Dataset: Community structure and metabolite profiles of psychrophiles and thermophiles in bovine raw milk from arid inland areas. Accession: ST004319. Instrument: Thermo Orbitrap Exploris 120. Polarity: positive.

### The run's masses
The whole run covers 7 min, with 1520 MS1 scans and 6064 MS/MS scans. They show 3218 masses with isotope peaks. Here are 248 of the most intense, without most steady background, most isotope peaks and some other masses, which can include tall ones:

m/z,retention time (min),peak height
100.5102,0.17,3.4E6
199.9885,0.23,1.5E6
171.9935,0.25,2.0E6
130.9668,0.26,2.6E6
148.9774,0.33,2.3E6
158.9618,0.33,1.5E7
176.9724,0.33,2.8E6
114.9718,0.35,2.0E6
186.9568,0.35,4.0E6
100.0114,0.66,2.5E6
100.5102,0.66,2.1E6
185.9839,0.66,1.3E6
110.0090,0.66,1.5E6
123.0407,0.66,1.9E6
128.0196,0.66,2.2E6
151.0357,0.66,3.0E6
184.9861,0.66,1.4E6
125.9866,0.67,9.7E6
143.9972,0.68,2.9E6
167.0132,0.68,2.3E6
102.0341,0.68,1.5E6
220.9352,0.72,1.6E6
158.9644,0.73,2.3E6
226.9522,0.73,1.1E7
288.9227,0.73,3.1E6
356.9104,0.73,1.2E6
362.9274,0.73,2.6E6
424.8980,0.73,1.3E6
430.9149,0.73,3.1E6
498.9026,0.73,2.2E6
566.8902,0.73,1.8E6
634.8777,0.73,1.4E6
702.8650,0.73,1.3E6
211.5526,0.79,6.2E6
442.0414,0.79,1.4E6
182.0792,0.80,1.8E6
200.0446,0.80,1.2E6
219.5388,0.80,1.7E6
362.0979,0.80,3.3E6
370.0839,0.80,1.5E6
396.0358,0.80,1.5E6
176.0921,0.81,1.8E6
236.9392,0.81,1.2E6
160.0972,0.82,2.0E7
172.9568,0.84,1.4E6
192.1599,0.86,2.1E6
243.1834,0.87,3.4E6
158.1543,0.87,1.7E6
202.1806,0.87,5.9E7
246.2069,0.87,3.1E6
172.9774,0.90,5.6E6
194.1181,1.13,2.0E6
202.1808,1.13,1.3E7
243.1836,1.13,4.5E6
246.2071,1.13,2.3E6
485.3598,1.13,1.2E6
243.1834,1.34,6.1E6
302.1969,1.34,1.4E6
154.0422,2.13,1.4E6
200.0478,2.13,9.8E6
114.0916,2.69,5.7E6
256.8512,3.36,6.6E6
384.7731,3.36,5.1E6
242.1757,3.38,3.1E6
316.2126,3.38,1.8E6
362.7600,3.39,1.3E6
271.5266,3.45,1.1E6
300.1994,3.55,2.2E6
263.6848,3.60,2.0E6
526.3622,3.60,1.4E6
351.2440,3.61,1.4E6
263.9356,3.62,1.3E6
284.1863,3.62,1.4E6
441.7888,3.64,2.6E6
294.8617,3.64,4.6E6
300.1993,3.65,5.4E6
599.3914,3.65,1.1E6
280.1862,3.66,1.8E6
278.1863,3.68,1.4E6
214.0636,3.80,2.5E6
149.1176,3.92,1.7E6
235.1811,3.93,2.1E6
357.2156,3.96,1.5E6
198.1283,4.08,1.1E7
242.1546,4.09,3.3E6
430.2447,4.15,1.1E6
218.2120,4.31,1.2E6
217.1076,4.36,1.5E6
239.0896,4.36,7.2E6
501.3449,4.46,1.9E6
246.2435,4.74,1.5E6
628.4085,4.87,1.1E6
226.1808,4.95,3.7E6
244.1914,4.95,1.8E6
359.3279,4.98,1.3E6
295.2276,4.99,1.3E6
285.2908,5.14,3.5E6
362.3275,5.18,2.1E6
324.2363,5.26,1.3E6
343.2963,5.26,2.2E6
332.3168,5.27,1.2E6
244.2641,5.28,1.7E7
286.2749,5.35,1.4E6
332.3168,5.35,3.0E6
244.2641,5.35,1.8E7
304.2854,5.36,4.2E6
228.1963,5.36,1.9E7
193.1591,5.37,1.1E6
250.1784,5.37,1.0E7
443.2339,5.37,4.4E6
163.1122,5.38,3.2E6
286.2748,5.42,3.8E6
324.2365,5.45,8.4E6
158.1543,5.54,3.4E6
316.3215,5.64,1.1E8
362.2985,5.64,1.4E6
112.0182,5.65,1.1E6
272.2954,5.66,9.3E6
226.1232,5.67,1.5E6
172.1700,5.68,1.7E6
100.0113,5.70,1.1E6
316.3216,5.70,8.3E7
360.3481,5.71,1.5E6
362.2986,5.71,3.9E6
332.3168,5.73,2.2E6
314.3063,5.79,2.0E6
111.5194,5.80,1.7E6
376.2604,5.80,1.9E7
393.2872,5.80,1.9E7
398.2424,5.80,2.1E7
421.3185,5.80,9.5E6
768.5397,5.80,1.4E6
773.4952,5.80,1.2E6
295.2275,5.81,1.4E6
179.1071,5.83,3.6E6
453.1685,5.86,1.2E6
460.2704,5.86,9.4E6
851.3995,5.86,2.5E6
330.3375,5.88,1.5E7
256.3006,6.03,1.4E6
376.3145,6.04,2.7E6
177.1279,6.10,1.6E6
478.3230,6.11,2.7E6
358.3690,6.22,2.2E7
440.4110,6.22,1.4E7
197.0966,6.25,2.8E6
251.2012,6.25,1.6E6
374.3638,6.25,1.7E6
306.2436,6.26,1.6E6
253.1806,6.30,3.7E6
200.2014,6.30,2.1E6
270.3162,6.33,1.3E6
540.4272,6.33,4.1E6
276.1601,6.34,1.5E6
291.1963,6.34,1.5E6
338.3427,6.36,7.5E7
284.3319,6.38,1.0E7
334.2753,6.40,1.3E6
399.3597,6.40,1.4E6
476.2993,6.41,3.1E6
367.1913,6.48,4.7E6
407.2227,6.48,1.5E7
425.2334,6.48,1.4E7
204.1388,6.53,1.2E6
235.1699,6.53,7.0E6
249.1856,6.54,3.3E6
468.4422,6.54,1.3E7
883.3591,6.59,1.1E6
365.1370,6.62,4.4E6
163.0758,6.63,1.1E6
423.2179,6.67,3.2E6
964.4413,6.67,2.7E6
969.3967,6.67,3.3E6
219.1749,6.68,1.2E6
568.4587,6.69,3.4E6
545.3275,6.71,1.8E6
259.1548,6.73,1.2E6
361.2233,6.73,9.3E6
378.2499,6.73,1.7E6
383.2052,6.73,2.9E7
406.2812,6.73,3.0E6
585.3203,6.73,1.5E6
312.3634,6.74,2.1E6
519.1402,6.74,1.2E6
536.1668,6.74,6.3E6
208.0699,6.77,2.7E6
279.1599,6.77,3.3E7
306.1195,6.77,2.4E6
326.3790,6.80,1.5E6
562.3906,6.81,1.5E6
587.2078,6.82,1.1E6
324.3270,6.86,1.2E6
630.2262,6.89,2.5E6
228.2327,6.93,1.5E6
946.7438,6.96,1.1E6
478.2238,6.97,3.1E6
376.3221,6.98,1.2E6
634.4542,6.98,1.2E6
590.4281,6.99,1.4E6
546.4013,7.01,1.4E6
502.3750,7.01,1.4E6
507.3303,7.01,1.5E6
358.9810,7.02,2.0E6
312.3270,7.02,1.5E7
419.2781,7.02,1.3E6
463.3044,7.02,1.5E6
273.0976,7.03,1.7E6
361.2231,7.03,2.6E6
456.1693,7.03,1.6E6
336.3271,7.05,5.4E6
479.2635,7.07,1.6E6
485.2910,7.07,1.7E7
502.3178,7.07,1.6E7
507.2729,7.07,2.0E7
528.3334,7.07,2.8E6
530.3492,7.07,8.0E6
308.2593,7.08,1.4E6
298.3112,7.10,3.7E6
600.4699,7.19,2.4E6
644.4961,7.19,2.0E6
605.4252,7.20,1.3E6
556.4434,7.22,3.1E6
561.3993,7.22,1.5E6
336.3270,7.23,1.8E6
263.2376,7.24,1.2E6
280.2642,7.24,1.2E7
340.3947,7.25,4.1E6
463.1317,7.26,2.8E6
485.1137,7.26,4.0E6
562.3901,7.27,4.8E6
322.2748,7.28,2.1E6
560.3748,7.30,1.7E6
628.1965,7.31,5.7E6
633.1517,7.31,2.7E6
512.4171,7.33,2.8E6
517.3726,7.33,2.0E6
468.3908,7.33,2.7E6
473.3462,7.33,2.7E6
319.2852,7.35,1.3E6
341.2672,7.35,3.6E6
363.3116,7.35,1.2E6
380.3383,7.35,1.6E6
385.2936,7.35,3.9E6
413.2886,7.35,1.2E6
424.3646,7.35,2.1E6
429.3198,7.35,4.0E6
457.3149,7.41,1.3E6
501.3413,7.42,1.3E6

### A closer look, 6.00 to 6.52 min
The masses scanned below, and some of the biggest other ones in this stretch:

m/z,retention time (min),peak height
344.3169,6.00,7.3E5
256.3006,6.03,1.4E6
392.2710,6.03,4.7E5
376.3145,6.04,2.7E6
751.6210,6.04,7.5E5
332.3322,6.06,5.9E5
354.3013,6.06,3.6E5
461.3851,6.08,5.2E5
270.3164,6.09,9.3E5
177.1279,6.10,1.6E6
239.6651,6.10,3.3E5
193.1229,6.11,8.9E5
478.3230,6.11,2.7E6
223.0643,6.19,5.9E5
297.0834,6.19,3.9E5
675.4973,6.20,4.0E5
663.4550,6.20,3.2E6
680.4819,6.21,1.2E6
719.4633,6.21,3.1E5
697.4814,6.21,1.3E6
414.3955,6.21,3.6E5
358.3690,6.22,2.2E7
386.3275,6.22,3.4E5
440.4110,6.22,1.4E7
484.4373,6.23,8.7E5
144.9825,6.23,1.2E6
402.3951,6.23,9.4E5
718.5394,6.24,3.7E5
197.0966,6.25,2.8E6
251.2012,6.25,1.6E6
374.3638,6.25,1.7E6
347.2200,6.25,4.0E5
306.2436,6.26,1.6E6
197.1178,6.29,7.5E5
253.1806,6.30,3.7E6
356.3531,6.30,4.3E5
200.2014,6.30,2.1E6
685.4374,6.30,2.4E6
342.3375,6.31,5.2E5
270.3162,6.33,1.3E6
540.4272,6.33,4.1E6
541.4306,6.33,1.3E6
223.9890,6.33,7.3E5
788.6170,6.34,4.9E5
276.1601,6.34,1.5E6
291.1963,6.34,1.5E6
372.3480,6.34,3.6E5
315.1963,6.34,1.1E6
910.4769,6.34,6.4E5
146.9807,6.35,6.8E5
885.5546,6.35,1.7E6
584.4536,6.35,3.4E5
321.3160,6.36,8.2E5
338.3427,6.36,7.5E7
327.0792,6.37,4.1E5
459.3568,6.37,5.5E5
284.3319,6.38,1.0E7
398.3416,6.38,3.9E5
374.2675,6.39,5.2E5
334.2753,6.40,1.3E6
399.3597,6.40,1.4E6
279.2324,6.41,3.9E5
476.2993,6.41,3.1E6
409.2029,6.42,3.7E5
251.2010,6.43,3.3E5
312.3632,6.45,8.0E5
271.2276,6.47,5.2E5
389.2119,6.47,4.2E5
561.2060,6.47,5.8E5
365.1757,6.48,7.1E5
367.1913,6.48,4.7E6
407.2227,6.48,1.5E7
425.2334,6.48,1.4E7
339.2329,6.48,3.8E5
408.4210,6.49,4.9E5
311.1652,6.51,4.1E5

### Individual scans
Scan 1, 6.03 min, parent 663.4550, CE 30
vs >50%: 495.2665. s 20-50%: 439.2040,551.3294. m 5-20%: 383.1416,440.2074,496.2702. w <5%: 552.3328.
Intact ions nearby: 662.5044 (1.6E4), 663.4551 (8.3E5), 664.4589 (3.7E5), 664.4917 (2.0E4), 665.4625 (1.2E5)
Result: Likely Tris(2,4-di-tert-butylphenyl)phosphate, CC(C)(C)c1ccc(OP(=O)(Oc2ccc(C(C)(C)C)cc2C(C)(C)C)Oc2ccc(C(C)(C)C)cc2C(C)(C)C)c(C(C)(C)C)c1 (C42H63O4P, [M+H]+). Confidence 0.83. Class: Organic phosphoric acids and derivatives.
Peak assignments:
- 383.1416 = C22H24O4P+
- 439.2040 = C26H32O4P+
- 495.2665 = C30H40O4P+
- 551.3294 = C34H48O4P+
Chance of each structure for C42H63O4P [M+H]+:
- Tris(2,4-di-tert-butylphenyl)phosphate, CC(C)(C)c1ccc(OP(=O)(Oc2ccc(C(C)(C)C)cc2C(C)(C)C)Oc2ccc(C(C)(C)C)cc2C(C)(C)C)c(C(C)(C)C)c1, p=0.83
- not listed, p=0.17

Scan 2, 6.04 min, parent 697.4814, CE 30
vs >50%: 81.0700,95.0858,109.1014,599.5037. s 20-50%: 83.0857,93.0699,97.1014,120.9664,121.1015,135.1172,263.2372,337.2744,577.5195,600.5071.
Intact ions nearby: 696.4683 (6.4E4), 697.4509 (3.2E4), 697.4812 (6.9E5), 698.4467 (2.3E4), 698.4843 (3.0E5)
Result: Tentatively the lipid PA 36:4 (C39H69O8P, [M+H]+). Confidence 0.55.
Peak assignments:
- 81.0700 = C6H9+
- 83.0857 = C6H11+
- 93.0699 = C7H9+
- 95.0858 = C7H11+
- 97.1014 = C7H13+
- 109.1014 = C8H13+
- 121.1015 = C9H13+
- 135.1172 = C10H15+
- 263.2372 = C18H31O+
- 337.2744 = C21H37O3+
- 577.5195 = C37H69O4+
- 599.5037 = C39H67O4+ loss of H3PO4

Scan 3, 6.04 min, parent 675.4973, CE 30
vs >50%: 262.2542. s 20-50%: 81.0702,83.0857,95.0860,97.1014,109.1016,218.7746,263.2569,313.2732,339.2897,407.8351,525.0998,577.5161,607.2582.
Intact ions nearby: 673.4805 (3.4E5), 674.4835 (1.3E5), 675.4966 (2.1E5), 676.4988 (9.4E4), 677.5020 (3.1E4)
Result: Composition C37H72O8P+; not identified further. This scan alone may not settle the call.

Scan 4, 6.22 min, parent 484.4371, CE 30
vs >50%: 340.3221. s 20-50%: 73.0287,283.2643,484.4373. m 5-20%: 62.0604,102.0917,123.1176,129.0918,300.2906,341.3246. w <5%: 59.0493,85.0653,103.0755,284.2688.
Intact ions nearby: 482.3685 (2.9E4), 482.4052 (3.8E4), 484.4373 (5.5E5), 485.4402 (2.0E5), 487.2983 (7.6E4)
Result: Best ion formula, uncertain: C29H58NO4+. Confidence 0.88.
Peak assignments:
- 62.0604 = C2H8NO+
- 73.0287 = C3H5O2+
- 102.0917 = C5H12NO+
- 123.1176 = C9H15+
- 129.0918 = C7H13O2+
- 283.2643 = C18H35O2+
- 300.2906 = C18H38NO2+
- 340.3221 = C21H42NO2+
- 484.4373 = C29H58NO4+ precursor

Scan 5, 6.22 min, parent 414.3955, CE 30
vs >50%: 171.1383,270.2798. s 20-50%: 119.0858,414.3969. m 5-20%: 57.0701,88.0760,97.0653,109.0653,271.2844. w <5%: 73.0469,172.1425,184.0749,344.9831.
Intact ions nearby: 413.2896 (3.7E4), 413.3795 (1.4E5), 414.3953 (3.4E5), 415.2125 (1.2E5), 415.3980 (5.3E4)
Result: Best ion formula, uncertain: C25H52NO3+. Confidence 0.78.
Peak assignments:
- 57.0701 = C4H9+
- 88.0760 = C4H10NO+
- 97.0653 = C6H9O+
- 109.0653 = C7H9O+
- 119.0858 = C9H11+
- 171.1383 = C10H19O2+
- 270.2798 = C17H36NO+
- 414.3969 = C25H52NO3+ precursor

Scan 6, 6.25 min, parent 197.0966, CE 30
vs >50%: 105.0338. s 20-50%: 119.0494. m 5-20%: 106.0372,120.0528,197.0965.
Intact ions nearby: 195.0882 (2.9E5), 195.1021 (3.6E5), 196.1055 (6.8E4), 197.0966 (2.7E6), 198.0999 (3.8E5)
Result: Composition C14H13O+; not identified further. Confidence 1.00. Class: Benzene and substituted derivatives.
Peak assignments:
- 105.0338 = C7H5O+ loss of C7H8
- 119.0494 = C8H7O+ loss of C6H6
- 197.0965 = C14H13O+ precursor

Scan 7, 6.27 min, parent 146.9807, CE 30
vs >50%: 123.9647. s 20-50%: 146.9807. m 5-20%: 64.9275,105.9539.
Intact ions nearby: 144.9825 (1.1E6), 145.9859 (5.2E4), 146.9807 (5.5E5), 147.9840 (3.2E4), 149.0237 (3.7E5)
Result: Likely magnesium adduct ion: MgC2H4N2O2Cl+. Confidence 0.69.

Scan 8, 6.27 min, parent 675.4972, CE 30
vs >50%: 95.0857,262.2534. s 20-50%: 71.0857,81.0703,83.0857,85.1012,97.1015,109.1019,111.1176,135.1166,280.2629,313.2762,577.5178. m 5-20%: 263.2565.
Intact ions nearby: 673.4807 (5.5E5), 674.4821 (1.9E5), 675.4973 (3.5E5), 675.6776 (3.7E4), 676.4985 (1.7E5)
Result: Composition C37H72O8P+; not identified further. Confidence 0.95. Class: Glycerophospholipids.
Peak assignments:
- 71.0857 = C5H11+
- 81.0703 = C6H9+
- 83.0857 = C6H11+
- 85.1012 = C6H13+
- 95.0857 = C7H11+
- 97.1015 = C7H13+
- 109.1019 = C8H13+
- 111.1176 = C8H15+
- 135.1166 = C10H15+

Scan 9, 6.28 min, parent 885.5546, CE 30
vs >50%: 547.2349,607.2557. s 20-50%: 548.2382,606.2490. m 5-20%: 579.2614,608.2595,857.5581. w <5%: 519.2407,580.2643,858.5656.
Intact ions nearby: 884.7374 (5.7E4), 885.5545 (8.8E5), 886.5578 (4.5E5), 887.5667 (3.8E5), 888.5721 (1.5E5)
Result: Tentatively Pheophytin-b, C=Cc1c(C)c2cc3nc(c4c5[nH]c(cc6nc(cc1[nH]2)C(C=O)=C6CC)c(C)c5C(=O)C4C(=O)OC)C(CCC(=O)OCC=C(C)CCCC(C)CCCC(C)CCCC(C)C)C3C or a related isomer (C55H72N4O6, [M+H]+). Confidence 0.65. Class: Tetrapyrroles and derivatives.
Peak assignments:
- 547.2349 = C33H31N4O4+
- 579.2614 = C34H35N4O5+
- 606.2490 = C35H34N4O6+•
- 607.2557 = C35H35N4O6+
- 857.5581 = C54H73N4O5+ loss of CO

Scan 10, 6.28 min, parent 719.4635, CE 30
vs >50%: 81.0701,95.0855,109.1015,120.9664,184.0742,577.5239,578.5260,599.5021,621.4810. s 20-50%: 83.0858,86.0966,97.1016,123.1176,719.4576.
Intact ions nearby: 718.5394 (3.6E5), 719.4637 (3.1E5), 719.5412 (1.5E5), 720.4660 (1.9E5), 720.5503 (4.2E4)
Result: Fragments with one fitting formula: 109.1015 C8H13+, 97.1016 C7H13+, 95.0855 C7H11+, 86.0966 C5H12N+, 83.0858 C6H11+, 81.0701 C6H9+.

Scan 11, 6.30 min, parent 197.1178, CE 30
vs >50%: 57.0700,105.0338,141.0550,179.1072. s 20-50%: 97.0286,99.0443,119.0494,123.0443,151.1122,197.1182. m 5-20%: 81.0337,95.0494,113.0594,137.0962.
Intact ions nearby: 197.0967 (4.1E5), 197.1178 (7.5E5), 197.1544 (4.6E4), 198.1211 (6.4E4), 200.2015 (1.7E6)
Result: Composition C11H17O3+; not identified further. Confidence 1.00.
Peak assignments:
- 57.0700 = C4H9+
- 81.0337 = C5H5O+
- 95.0494 = C6H7O+
- 97.0286 = C5H5O2+
- 99.0443 = C5H7O2+ loss of C6H10O
- 105.0338 = C7H5O+
- 113.0594 = C6H9O2+ loss of C5H8O
- 119.0494 = C8H7O+
- 123.0443 = C7H7O2+ loss of C4H10O
- 137.0962 = C9H13O+ loss of C2H4O2
- 141.0550 = C7H9O3+ loss of C4H8
- 151.1122 = C10H15O+ loss of CH2O2
- 179.1072 = C11H15O2+ loss of H2O
- 197.1182 = C11H17O3+ precursor

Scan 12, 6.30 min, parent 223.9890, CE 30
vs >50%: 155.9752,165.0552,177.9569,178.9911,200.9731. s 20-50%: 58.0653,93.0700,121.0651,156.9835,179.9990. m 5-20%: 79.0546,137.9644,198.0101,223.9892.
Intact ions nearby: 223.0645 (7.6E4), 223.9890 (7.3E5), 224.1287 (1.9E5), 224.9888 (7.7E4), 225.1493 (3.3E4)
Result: Likely inorganic or metal-containing ion. This scan alone may not settle the call. Confidence 0.78.

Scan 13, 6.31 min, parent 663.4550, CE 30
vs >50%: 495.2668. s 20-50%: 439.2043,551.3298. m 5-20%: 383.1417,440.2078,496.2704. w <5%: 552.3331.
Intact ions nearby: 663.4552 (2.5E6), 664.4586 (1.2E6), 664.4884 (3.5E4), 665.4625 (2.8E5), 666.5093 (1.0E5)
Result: Likely Tris(2,4-di-tert-butylphenyl)phosphate, CC(C)(C)c1ccc(OP(=O)(Oc2ccc(C(C)(C)C)cc2C(C)(C)C)Oc2ccc(C(C)(C)C)cc2C(C)(C)C)c(C(C)(C)C)c1 (C42H63O4P, [M+H]+). Confidence 0.83. Class: Organic phosphoric acids and derivatives.
Peak assignments:
- 383.1417 = C22H24O4P+
- 439.2043 = C26H32O4P+
- 495.2668 = C30H40O4P+
- 551.3298 = C34H48O4P+
Chance of each structure for C42H63O4P [M+H]+:
- Tris(2,4-di-tert-butylphenyl)phosphate, CC(C)(C)c1ccc(OP(=O)(Oc2ccc(C(C)(C)C)cc2C(C)(C)C)Oc2ccc(C(C)(C)C)cc2C(C)(C)C)c(C(C)(C)C)c1, p=0.83
- not listed, p=0.17

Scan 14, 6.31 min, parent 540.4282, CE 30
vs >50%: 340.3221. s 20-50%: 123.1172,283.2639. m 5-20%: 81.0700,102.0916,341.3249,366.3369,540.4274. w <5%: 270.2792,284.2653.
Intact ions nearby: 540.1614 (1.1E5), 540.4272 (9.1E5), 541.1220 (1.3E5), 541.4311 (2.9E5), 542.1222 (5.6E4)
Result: Ion C31H58NO6+, likely [M+H]+ of C31H57NO6; structure open. Confidence 0.81. Class: Fatty Acyls.
Peak assignments:
- 81.0700 = C6H9+
- 102.0916 = C5H12NO+
- 123.1172 = C9H15+
- 283.2639 = C18H35O2+
- 340.3221 = C21H42NO2+
- 366.3369 = C23H44NO2+
- 540.4274 = C31H58NO6+ precursor
Chance of each structure for C31H57NO6 [M+H]+:
- CCCCCCCCCCCCCCCC(=O)OCCN1C(C)(C)CC(OC(=O)CCC(=O)O)CC1(C)C (in silico), p=0.23
- not listed, p=0.77

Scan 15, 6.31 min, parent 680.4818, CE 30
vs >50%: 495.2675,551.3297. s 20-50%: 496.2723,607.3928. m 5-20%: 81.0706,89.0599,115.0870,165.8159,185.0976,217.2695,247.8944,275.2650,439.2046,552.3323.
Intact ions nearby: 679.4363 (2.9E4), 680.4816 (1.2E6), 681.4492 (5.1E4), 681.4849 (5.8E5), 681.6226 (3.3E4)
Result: Tentatively Tris(2,4-di-tert-butylphenyl)phosphate, CC(C)(C)c1ccc(OP(=O)(Oc2ccc(C(C)(C)C)cc2C(C)(C)C)Oc2ccc(C(C)(C)C)cc2C(C)(C)C)c(C(C)(C)C)c1 (C42H63O4P, [M+NH4]+). Confidence 0.60. Class: Organic phosphoric acids and derivatives.
Peak assignments:
- 81.0706 = C6H9+
- 439.2046 = C26H32O4P+
- 495.2675 = C30H40O4P+
- 551.3297 = C34H48O4P+
- 607.3928 = C38H56O4P+ loss of C4H11N
Chance of each structure for C42H63O4P [M+NH4]+:
- Tris(2,4-di-tert-butylphenyl)phosphate, CC(C)(C)c1ccc(OP(=O)(Oc2ccc(C(C)(C)C)cc2C(C)(C)C)Oc2ccc(C(C)(C)C)cc2C(C)(C)C)c(C(C)(C)C)c1, p=0.60
- not listed, p=0.40

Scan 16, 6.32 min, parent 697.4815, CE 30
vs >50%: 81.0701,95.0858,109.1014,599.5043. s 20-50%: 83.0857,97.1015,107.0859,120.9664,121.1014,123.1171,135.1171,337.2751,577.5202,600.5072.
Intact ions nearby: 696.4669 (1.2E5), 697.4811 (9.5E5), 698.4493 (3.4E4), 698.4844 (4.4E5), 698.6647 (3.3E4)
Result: Tentatively the lipid PA 36:4 (C39H69O8P, [M+H]+). Confidence 0.55.
Peak assignments:
- 81.0701 = C6H9+
- 83.0857 = C6H11+
- 95.0858 = C7H11+
- 97.1015 = C7H13+
- 107.0859 = C8H11+
- 109.1014 = C8H13+
- 121.1014 = C9H13+
- 123.1171 = C9H15+
- 135.1171 = C10H15+
- 337.2751 = C21H37O3+
- 577.5202 = C37H69O4+
- 599.5043 = C39H67O4+ loss of H3PO4

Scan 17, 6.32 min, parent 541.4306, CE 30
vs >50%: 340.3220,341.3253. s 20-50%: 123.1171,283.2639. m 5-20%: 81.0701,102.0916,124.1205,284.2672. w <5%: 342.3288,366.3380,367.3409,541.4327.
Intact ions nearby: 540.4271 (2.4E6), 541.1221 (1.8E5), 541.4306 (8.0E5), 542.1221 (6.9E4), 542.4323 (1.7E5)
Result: Ion C31H58NO6+, likely [M+H]+ of C31H57NO6; structure open. Confidence 0.76. Class: Fatty Acyls. What was isolated is the M+1 isotope of that ion.

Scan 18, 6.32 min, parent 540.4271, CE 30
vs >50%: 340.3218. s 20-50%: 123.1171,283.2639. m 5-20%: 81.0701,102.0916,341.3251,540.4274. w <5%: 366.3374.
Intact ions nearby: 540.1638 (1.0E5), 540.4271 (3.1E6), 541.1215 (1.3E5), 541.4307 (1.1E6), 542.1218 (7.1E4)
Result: Composition C31H58NO6+; not identified further. Confidence 0.96. Class: Fatty Acyls.
Peak assignments:
- 81.0701 = C6H9+
- 102.0916 = C5H12NO+
- 123.1171 = C9H15+
- 283.2639 = C18H35O2+
- 340.3218 = C21H42NO2+
- 366.3374 = C23H44NO2+
- 540.4274 = C31H58NO6+ precursor

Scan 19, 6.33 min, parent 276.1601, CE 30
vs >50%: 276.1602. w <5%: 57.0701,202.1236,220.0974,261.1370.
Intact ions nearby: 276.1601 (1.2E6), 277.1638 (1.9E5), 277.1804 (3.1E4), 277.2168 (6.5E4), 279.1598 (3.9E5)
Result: Composition C16H22NO3+; not identified further. Confidence 0.99.
Peak assignments:
- 57.0701 = C4H9+
- 202.1236 = C13H16NO+ loss of C3H6O2
- 220.0974 = C12H14NO3+ loss of C4H8
- 261.1370 = C15H19NO3+•
- 276.1602 = C16H22NO3+ precursor

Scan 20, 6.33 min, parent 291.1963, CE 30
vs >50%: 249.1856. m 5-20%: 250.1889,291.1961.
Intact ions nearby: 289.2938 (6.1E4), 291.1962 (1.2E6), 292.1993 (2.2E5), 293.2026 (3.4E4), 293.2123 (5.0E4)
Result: Composition C18H27O3+; not identified further. Confidence 0.98.
Peak assignments:
- 249.1856 = C16H25O2+ loss of C2H2O
- 291.1961 = C18H27O3+ precursor

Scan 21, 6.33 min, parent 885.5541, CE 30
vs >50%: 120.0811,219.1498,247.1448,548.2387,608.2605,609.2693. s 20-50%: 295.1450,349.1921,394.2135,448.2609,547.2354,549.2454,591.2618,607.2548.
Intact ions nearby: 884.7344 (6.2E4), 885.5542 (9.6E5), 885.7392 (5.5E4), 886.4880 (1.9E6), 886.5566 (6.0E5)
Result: Ion C55H73N4O6+, likely [M+H]+ of C55H72N4O6; structure open. Confidence 0.84. Class: Tetrapyrroles and derivatives. This scan alone may not settle the call.
Peak assignments:
- 120.0811 = C8H10N+
- 219.1498 = C13H19N2O+
- 247.1448 = C14H19N2O2+
- 295.1450 = C18H19N2O2+
- 349.1921 = C22H25N2O2+
- 394.2135 = C23H28N3O3+
- 448.2609 = C27H34N3O3+
- 547.2354 = C33H31N4O4+
- 591.2618 = C35H35N4O5+

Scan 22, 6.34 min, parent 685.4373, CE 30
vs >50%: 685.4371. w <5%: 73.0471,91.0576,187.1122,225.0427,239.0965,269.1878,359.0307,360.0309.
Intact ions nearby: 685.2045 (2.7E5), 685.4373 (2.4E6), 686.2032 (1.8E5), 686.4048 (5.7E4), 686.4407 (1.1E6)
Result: Likely siloxane background ion. This scan alone may not settle the call. Confidence 0.93.

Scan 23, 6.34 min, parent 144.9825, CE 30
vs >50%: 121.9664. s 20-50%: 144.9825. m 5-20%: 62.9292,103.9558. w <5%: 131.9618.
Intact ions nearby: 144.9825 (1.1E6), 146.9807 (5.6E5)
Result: Likely inorganic or metal-containing ion. Confidence 0.80.

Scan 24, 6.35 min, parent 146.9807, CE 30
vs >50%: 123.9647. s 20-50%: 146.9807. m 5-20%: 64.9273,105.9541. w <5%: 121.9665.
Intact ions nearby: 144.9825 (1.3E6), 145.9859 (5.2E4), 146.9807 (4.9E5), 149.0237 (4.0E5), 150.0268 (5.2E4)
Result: Likely magnesium adduct ion: MgC2H4N2O2Cl+. Confidence 0.69.

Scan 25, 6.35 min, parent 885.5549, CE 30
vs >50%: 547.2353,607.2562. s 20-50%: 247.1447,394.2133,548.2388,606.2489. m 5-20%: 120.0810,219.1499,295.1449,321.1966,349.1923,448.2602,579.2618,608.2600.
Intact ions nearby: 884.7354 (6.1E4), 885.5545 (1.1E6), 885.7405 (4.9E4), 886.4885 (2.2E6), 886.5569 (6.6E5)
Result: Ion C55H73N4O6+, likely [M+H]+ of C55H72N4O6; structure open. Confidence 0.83. Class: Tetrapyrroles and derivatives.
Peak assignments:
- 120.0810 = C8H10N+
- 219.1499 = C13H19N2O+
- 247.1447 = C14H19N2O2+
- 295.1449 = C18H19N2O2+
- 321.1966 = C21H25N2O+
- 349.1923 = C22H25N2O2+
- 394.2133 = C23H28N3O3+
- 448.2602 = C27H34N3O3+
- 547.2353 = C33H31N4O4+
- 579.2618 = C34H35N4O5+
- 606.2489 = C35H34N4O6+•
- 607.2562 = C35H35N4O6+

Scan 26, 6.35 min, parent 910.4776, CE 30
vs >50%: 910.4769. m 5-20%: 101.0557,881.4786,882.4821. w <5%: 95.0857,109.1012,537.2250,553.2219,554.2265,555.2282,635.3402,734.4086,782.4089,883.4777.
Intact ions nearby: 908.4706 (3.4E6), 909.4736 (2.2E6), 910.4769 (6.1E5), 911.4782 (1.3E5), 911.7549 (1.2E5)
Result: Mass differences fit CO to 882.4821. Fragments with one fitting formula: 109.1012 C8H13+, 95.0857 C7H11+.

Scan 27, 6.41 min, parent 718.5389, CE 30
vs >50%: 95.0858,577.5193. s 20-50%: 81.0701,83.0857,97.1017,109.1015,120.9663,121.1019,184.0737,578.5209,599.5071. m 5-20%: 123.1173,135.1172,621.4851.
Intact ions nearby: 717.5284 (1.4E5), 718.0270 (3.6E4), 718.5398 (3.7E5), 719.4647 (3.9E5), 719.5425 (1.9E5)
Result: Composition C39H77NO8P+; not identified further. Confidence 1.00. Class: Glycerophospholipids.
Peak assignments:
- 81.0701 = C6H9+
- 83.0857 = C6H11+
- 95.0858 = C7H11+
- 97.1017 = C7H13+
- 109.1015 = C8H13+
- 121.1019 = C9H13+
- 123.1173 = C9H15+
- 135.1172 = C10H15+
- 184.0737 = C5H15NO4P+
- 577.5193 = C37H69O4+

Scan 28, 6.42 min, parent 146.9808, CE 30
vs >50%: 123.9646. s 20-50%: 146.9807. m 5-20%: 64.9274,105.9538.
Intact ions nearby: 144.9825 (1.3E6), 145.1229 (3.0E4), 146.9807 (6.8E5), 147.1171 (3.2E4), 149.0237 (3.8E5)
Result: Likely magnesium adduct ion: MgC2H4N2O2Cl+. Confidence 0.69.

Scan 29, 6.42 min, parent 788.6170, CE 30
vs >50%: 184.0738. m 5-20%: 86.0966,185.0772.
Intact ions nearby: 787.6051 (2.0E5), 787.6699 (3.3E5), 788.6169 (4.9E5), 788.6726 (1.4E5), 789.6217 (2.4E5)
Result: [M+H]+ of PC 36:1, C44H86NO8P (rule-based lipid annotation).
Peak assignments:
- 86.0966 = C5H12N+
- 184.0738 = C5H15NO4P+

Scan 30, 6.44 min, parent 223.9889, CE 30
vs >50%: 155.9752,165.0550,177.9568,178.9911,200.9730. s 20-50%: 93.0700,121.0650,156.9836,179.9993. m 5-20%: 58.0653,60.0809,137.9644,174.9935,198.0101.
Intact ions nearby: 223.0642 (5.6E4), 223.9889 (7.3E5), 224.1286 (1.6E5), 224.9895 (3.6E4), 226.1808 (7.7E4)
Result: Likely inorganic or metal-containing ion. This scan alone may not settle the call. Confidence 0.78.

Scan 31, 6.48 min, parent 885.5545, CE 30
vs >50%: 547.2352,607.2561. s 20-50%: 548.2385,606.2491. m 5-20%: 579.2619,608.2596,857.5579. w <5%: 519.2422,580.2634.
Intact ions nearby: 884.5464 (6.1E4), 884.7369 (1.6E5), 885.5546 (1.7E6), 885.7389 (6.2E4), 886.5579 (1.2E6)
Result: Tentatively Pheophytin-b, C=Cc1c(C)c2cc3nc(c4c5[nH]c(cc6nc(cc1[nH]2)C(C=O)=C6CC)c(C)c5C(=O)C4C(=O)OC)C(CCC(=O)OCC=C(C)CCCC(C)CCCC(C)CCCC(C)C)C3C or a related isomer (C55H72N4O6, [M+H]+). Confidence 0.65. Class: Tetrapyrroles and derivatives.
Peak assignments:
- 547.2352 = C33H31N4O4+
- 579.2619 = C34H35N4O5+
- 606.2491 = C35H34N4O6+•
- 607.2561 = C35H35N4O6+
- 857.5579 = C54H73N4O5+ loss of CO

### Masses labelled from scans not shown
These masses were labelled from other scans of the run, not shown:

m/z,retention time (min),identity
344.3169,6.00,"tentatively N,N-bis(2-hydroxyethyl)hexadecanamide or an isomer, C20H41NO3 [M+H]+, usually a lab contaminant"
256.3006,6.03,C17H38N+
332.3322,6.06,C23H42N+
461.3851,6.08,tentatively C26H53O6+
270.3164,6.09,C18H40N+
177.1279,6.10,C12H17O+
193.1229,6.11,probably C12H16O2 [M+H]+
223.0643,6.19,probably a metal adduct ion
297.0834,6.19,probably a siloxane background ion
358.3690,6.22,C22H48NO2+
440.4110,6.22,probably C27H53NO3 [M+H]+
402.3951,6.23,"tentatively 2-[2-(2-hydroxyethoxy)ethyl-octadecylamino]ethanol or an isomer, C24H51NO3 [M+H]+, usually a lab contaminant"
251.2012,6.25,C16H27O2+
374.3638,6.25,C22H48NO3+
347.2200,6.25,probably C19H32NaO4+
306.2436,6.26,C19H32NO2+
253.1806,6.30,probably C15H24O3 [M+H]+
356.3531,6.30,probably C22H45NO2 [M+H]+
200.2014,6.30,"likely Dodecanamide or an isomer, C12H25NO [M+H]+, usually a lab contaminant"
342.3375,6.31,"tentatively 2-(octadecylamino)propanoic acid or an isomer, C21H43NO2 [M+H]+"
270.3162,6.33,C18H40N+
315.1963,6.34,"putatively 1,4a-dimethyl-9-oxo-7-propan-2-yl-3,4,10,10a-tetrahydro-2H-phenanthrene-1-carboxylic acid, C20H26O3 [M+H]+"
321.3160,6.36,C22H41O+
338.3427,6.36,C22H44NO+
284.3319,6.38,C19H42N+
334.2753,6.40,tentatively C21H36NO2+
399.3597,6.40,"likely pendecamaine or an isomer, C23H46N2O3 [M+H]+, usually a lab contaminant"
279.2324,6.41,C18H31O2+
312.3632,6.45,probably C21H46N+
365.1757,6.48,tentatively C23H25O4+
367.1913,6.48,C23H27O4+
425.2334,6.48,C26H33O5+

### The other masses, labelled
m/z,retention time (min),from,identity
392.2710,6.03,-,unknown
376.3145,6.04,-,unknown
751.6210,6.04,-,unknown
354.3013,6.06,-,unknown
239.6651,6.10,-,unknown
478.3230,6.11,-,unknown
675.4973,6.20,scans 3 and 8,probably C37H72O8P+
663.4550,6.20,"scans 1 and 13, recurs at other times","likely Tris(2,4-di-tert-butylphenyl)phosphate, C42H63O4P [M+H]+, usually a lab contaminant (perhaps background, or a peak's tail)"
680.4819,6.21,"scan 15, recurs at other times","tentatively Tris(2,4-di-tert-butylphenyl)phosphate, C42H63O4P [M+NH4]+, usually a lab contaminant (perhaps background, or a peak's tail)"
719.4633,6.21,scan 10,unknown
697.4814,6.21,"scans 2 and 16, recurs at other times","tentatively PA 36:4, C39H69O8P [M+H]+ (perhaps background, or a peak's tail)"
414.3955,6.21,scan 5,tentatively C25H52NO3+
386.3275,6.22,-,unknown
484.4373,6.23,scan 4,tentatively C29H58NO4+
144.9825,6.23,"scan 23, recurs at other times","probably an inorganic or metal-containing ion (perhaps background, or a peak's tail)"
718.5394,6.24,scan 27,C39H77NO8P+
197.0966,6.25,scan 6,C14H13O+
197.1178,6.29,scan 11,C11H17O3+
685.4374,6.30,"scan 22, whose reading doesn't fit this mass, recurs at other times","unknown (perhaps background, or a peak's tail)"
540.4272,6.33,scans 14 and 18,probably C31H57NO6 [M+H]+
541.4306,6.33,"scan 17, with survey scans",probably an isotope peak of 540.4272
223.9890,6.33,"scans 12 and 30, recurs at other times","probably an inorganic or metal-containing ion (perhaps background, or a peak's tail)"
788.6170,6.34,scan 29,"PC 36:1, C44H86NO8P [M+H]+"
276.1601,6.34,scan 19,C16H22NO3+
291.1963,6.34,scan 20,C18H27O3+
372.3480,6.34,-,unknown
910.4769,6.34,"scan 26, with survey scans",probably an isotope peak of 908.4705
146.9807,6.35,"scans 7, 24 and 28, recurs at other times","probably a magnesium adduct ion (perhaps background, or a peak's tail)"
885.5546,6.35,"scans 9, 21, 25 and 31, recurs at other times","tentatively Pheophytin-b or an isomer, C55H72N4O6 [M+H]+ (perhaps background, or a peak's tail)"
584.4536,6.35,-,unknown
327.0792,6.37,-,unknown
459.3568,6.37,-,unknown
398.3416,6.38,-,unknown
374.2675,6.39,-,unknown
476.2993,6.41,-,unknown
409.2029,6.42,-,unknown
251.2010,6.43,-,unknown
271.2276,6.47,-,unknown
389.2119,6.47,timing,probably [M+H-2H2O]+ of the molecule that gives 425.2334 (C26H32O5)
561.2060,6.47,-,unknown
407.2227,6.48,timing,probably [M+H-H2O]+ of the molecule that gives 425.2334 (C26H32O5)
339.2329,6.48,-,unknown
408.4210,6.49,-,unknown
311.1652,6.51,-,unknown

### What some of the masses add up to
- At 6.48 min, 3 masses probably come from one molecule, C26H32O5: 425.2334 [M+H]+, 407.2227 [M+H-H2O]+ and 389.2119 [M+H-2H2O]+.